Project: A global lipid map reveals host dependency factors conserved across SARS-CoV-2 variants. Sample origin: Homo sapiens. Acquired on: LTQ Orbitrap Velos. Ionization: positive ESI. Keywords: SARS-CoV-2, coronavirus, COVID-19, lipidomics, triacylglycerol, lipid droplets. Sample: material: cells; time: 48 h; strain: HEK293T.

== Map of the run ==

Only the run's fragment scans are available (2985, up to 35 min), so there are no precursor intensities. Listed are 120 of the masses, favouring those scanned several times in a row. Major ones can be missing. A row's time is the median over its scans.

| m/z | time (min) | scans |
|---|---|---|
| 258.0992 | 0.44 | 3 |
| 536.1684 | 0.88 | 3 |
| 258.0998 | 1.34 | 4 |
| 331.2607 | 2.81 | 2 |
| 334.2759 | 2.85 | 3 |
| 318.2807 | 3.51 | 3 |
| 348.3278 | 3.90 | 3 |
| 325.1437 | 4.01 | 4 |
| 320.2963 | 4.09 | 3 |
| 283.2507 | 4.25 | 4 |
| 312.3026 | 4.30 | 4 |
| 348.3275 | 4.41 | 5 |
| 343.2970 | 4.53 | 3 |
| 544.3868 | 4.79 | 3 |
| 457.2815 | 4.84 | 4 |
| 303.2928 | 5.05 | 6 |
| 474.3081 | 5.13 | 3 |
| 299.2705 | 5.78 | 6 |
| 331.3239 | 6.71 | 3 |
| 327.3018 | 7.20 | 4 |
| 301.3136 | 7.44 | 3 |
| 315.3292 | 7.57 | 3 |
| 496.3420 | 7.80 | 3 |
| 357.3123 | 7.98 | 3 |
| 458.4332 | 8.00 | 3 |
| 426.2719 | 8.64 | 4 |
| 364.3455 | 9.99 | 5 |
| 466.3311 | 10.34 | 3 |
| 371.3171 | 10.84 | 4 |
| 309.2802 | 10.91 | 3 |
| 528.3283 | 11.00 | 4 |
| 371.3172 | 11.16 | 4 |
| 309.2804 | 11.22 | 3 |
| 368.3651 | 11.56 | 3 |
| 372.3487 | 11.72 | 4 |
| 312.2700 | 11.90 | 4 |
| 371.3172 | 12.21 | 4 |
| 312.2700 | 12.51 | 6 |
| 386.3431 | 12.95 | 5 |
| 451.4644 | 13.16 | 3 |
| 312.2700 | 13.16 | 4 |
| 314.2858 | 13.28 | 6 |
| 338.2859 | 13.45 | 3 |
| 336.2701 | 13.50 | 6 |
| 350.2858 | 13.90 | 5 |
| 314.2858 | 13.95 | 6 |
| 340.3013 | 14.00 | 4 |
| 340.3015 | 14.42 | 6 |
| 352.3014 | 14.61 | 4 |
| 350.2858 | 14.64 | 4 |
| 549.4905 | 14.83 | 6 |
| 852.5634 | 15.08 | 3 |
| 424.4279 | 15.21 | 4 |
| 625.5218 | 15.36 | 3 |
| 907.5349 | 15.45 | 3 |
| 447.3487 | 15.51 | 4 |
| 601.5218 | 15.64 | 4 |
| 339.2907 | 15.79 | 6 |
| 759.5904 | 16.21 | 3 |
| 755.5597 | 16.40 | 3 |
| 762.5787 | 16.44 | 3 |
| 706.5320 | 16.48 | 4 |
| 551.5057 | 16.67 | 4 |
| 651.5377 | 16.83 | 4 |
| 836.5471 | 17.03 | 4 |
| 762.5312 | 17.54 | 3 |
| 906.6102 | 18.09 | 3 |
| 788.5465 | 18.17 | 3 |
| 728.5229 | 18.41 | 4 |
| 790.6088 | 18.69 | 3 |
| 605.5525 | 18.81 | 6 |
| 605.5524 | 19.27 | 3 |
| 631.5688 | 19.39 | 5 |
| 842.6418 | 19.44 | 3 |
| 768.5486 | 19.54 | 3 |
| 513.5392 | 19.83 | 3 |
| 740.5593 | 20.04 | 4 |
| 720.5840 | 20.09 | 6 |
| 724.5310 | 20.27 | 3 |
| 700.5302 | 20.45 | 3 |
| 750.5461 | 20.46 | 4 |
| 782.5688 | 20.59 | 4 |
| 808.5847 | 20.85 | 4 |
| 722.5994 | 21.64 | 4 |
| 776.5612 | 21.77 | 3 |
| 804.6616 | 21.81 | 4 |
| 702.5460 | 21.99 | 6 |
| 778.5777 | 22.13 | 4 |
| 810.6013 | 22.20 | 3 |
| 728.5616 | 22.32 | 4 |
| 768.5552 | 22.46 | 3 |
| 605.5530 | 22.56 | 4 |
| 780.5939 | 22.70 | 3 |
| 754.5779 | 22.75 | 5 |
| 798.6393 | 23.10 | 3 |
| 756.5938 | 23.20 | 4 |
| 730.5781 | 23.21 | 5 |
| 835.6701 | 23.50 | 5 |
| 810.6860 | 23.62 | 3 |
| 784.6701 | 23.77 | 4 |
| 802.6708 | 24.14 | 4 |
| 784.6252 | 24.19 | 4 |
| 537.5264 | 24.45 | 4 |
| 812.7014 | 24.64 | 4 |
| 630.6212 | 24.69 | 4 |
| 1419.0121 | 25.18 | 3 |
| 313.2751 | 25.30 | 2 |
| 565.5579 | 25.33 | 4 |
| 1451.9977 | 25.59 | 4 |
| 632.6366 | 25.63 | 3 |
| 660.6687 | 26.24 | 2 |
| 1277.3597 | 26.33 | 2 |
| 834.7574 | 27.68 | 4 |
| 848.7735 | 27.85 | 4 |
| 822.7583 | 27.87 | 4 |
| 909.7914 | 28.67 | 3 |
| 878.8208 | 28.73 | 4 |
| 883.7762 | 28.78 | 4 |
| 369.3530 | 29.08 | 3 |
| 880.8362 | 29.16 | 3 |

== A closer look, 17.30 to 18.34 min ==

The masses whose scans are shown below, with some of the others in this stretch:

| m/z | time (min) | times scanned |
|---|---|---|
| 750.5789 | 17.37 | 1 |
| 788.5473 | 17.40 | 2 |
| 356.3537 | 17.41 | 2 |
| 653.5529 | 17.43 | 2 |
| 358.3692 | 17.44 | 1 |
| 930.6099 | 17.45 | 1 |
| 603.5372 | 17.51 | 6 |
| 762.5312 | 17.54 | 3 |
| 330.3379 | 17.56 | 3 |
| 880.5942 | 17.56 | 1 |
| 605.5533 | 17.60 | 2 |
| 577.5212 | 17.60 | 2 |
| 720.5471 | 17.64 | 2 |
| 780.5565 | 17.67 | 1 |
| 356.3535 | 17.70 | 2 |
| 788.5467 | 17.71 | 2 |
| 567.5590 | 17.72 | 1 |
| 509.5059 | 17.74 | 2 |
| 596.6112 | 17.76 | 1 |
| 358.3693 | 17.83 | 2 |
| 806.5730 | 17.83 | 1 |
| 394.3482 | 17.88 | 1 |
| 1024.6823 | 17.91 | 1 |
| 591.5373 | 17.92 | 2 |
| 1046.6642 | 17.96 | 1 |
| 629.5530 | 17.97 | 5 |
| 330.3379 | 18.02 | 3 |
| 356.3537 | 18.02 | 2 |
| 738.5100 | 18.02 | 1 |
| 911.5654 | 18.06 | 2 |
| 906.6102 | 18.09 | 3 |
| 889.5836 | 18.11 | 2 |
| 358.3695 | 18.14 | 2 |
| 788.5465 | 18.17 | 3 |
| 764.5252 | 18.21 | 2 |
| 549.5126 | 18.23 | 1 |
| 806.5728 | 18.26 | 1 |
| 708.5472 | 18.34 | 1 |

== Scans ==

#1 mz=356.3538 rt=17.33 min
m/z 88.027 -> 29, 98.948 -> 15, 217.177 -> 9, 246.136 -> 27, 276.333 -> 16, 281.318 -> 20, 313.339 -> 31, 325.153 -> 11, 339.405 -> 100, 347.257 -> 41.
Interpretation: Ion formula probably C22H46NO2+. Much of the strong signal is not assigned to this ion.

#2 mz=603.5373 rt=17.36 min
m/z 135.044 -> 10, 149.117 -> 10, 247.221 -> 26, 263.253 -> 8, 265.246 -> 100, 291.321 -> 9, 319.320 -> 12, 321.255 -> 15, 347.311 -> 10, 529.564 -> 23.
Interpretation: Ion formula probably C39H71O4+. This scan alone may not settle the call. Much of the strong signal is not assigned to this ion.

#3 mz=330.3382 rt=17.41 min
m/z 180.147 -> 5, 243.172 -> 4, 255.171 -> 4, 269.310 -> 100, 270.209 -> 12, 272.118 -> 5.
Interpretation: C20H44NO2+; most likely C20H43NO2 as [M+H]+. No structure assigned.
Possible structures for C20H40O2 [M+NH4]+ (probability): eicosanoate, CCCCCCCCCCCCCCCCCCCC(=O)O: 0.12; not listed: 0.88

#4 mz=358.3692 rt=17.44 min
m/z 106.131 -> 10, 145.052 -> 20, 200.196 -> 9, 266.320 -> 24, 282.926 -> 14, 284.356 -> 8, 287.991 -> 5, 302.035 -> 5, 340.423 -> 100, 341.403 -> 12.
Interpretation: Ion formula probably C22H48NO2+.

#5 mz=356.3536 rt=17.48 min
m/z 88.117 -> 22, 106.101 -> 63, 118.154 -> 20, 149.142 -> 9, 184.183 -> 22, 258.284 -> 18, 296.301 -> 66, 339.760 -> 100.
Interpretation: The ion is C22H46NO2+.

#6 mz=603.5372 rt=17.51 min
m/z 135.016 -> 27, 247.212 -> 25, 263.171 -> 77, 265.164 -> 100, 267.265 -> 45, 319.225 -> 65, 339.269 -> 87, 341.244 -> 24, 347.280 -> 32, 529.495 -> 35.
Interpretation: Ion formula probably C39H71O4+. This scan alone may not settle the call. Much of the strong signal is not assigned to this ion.

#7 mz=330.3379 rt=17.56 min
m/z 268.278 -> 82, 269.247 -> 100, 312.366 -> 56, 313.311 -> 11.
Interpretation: The ion is C20H44NO2+. This scan alone may not settle the call. Much of the strong signal is not assigned to this ion.

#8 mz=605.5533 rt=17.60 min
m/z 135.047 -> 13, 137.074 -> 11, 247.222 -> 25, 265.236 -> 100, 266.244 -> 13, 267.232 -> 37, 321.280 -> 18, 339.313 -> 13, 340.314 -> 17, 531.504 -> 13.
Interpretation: The ion is C39H73O4+. This scan alone may not settle the call. Much of the strong signal is not assigned to this ion.

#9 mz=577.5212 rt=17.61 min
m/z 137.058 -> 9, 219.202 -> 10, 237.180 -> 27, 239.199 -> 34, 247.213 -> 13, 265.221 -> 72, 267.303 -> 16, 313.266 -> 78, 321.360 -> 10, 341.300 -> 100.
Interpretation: Ion formula probably C37H69O4+. This scan alone may not settle the call. Much of the strong signal is not assigned to this ion.

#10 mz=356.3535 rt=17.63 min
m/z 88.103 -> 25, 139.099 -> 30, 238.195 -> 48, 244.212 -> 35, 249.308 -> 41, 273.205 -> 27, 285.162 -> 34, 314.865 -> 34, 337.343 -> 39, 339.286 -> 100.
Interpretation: Ion formula probably C22H46NO2+. Much of the strong signal is not assigned to this ion.

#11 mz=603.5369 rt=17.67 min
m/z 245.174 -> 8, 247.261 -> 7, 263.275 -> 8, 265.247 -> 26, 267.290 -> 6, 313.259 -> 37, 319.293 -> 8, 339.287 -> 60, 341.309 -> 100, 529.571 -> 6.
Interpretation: Ion formula probably C39H71O4+. Much of the strong signal is not assigned to this ion.

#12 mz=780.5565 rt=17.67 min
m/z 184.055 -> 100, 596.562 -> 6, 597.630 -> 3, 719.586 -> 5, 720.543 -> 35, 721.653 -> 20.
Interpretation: Ion formula probably C44H79NO8P+. This scan alone may not settle the call. Much of the strong signal is not assigned to this ion.

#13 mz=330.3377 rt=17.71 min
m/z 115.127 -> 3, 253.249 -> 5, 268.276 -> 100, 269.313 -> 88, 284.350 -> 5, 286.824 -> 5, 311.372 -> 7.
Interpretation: Ion formula probably C20H44NO2+.

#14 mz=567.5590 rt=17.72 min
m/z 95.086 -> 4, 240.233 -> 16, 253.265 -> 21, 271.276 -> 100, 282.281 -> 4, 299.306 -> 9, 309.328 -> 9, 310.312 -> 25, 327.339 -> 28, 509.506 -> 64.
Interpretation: Ranked ion formulas (unconfirmed): C34H71N4O2+, score 0.26.

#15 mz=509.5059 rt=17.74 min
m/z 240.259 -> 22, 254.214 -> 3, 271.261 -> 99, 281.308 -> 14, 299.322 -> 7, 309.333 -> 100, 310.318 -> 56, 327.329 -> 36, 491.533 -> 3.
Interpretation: The ion is C32H65N2O2+. This scan alone may not settle the call. Much of the strong signal is not assigned to this ion.

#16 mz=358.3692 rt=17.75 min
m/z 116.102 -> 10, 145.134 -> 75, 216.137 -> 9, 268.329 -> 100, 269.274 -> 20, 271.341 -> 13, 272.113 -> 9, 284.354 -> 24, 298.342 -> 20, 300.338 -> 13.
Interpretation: Ion formula probably C22H48NO2+. Much of the strong signal is not assigned to this ion.

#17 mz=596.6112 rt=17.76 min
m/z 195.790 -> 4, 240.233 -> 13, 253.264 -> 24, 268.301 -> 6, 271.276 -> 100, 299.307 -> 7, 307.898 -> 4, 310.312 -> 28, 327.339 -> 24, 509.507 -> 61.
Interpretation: Ranked ion formulas (unconfirmed): C37H78N3O2+, score 0.47.

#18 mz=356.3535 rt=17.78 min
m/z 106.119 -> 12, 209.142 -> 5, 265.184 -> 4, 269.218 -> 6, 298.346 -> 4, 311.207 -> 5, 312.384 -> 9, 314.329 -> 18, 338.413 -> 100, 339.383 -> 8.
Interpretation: Ion formula probably C22H46NO2+. Much of the strong signal is not assigned to this ion.

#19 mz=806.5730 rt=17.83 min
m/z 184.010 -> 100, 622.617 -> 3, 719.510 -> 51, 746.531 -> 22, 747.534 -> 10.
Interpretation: Ion formula probably C46H81NO8P+.

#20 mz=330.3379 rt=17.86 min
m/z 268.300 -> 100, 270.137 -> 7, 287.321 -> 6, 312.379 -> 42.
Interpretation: The ion is C20H44NO2+. This scan alone may not settle the call.

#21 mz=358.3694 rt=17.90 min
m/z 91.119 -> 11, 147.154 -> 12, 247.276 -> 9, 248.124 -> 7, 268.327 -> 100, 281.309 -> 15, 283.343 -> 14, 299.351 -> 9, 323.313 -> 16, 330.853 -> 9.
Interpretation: Ion formula probably C22H48NO2+.

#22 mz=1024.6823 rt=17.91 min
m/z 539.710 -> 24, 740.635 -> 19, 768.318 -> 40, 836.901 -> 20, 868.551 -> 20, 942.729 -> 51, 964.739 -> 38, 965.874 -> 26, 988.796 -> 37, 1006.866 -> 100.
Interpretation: Ion formula probably C52H98NO18+. This scan alone may not settle the call. Much of the strong signal is not assigned to this ion.

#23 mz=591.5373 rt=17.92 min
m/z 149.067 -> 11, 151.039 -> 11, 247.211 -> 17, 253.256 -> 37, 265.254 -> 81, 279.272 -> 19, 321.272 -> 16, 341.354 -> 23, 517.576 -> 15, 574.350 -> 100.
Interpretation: Ion formula probably C38H71O4+. Much of the strong signal is not assigned to this ion.

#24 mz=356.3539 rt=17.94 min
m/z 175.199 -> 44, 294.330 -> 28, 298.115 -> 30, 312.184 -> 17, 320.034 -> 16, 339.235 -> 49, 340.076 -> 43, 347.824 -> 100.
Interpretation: The ion is C22H46NO2+. Much of the strong signal is not assigned to this ion.

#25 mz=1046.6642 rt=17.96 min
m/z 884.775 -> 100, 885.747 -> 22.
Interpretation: Ion formula probably C52H97NNaO18+. Another ion of the same compound would help confirm this.

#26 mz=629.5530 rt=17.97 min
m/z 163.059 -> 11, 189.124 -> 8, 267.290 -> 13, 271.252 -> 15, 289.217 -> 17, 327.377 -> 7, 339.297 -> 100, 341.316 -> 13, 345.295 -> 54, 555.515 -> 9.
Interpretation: Ion formula probably C41H73O4+. Much of the strong signal is not assigned to this ion.

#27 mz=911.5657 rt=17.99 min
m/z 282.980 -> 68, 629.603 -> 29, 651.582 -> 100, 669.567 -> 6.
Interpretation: Ion formula probably C47H85NaO13P+. This scan alone may not settle the call.

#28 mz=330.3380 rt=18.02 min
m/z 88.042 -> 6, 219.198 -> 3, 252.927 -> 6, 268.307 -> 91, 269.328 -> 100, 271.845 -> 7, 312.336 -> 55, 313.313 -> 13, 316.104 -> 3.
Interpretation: The ion is C20H44NO2+. Much of the strong signal is not assigned to this ion.

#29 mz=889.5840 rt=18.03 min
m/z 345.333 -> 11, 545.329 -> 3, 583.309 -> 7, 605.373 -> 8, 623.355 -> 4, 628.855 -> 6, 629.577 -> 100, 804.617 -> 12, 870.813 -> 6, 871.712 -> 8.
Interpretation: Ion formula probably C47H86O13P+. This scan alone may not settle the call.

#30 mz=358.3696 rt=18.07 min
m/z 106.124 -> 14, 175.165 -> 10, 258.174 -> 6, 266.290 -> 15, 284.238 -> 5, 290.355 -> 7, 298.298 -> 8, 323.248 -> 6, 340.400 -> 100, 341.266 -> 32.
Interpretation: Ion formula probably C22H48NO2+. Much of the strong signal is not assigned to this ion.

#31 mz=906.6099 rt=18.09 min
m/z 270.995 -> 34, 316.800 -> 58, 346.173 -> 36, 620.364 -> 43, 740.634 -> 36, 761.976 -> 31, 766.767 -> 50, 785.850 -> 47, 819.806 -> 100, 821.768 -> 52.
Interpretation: Ion formula probably C47H89NO13P+. This scan alone may not settle the call. Much of the strong signal is not assigned to this ion.

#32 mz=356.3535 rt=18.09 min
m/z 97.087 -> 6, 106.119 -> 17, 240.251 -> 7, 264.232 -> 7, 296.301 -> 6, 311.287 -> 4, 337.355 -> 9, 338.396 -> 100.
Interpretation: Ion formula probably C22H46NO2+. Much of the strong signal is not assigned to this ion.

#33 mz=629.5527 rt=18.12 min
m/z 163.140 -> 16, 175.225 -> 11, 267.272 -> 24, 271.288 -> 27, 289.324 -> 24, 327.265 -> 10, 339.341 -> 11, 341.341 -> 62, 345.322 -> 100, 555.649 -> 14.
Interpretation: Ion formula probably C41H73O4+. Much of the strong signal is not assigned to this ion.

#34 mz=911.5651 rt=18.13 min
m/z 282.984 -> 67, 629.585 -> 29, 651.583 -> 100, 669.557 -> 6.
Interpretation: Ion formula probably C47H85NaO13P+. This scan alone may not settle the call.

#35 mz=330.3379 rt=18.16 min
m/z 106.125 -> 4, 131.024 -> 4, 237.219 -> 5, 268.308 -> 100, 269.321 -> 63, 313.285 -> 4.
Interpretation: Ion formula probably C20H44NO2+. Much of the strong signal is not assigned to this ion.

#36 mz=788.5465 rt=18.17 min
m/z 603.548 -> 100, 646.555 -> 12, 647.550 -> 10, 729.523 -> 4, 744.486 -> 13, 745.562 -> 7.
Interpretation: C42H79NO10P+; most likely C42H78NO10P as [M+H]+. No structure assigned. This scan alone may not settle the call.
Peaks: 744.486 = C39H71NO10P+

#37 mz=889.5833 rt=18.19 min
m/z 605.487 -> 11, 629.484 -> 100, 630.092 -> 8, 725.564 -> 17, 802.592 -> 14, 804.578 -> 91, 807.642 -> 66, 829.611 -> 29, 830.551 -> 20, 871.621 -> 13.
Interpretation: Ion formula probably C47H86O13P+. This scan alone may not settle the call.

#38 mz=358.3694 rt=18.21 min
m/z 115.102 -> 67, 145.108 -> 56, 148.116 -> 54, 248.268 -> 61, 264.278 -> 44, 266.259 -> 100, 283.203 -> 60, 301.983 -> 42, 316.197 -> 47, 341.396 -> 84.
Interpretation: Ion formula probably C22H48NO2+.

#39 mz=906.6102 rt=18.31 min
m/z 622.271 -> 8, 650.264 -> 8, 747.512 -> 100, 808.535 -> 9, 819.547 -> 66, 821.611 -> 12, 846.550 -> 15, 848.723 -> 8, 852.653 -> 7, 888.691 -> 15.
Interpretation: Ion formula probably C47H89NO13P+. This scan alone may not settle the call.

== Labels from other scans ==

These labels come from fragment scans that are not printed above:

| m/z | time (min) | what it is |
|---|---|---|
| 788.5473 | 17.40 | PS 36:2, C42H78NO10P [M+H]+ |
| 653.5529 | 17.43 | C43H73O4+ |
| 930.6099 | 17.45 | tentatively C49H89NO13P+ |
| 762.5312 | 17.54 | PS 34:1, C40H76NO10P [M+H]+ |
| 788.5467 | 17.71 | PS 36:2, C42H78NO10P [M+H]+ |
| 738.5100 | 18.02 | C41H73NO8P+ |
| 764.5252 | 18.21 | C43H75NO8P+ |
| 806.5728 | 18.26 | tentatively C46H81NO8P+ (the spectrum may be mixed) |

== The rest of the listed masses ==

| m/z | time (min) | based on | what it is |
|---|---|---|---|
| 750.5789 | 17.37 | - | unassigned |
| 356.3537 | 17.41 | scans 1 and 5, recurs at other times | tentatively C22H46NO2+ (the spectrum may be mixed) (perhaps background, or a peak's tail) |
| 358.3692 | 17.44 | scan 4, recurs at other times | tentatively C22H48NO2+ (perhaps background, or a peak's tail) |
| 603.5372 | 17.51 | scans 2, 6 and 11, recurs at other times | tentatively C39H71O4+ (the spectrum may be mixed) (perhaps background, or a peak's tail) |
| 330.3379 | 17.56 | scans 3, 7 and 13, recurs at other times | probably C20H43NO2 [M+H]+ (perhaps background, or a peak's tail) |
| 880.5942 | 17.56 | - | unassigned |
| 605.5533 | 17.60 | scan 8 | probably C39H73O4+ (the spectrum may be mixed) |
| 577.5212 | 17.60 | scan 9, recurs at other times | tentatively C37H69O4+ (the spectrum may be mixed) (perhaps background, or a peak's tail) |
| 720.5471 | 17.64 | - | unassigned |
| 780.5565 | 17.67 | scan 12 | tentatively C44H79NO8P+ (the spectrum may be mixed) |
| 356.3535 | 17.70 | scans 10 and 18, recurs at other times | tentatively C22H46NO2+ (the spectrum may be mixed) (perhaps background, or a peak's tail) |
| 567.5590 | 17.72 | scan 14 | unassigned |
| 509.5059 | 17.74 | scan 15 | probably C32H65N2O2+ (the spectrum may be mixed) |
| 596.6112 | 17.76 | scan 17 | unassigned |
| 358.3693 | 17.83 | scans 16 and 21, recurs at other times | tentatively C22H48NO2+ (the spectrum may be mixed) (perhaps background, or a peak's tail) |
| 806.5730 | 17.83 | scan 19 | tentatively C46H81NO8P+ |
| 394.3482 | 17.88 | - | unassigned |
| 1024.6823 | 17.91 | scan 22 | tentatively C52H98NO18+ (the spectrum may be mixed) |
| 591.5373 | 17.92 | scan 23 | tentatively C38H71O4+ (the spectrum may be mixed) |
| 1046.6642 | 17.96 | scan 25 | tentatively C52H97NNaO18+ |
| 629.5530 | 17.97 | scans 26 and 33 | tentatively C41H73O4+ (the spectrum may be mixed) |
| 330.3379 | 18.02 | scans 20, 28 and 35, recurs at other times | probably C20H44NO2+ (perhaps background, or a peak's tail) |
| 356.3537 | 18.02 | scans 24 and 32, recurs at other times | probably C22H46NO2+ (the spectrum may be mixed) (perhaps background, or a peak's tail) |
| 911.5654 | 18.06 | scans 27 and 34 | tentatively C47H85NaO13P+ |
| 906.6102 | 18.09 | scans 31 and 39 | tentatively C47H89NO13P+ (the spectrum may be mixed) |
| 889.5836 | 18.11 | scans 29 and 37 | tentatively C47H86O13P+ |
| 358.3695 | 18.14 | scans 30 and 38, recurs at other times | tentatively C22H48NO2+ (the spectrum may be mixed) (perhaps background, or a peak's tail) |
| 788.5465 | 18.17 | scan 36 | probably C42H78NO10P [M+H]+ |
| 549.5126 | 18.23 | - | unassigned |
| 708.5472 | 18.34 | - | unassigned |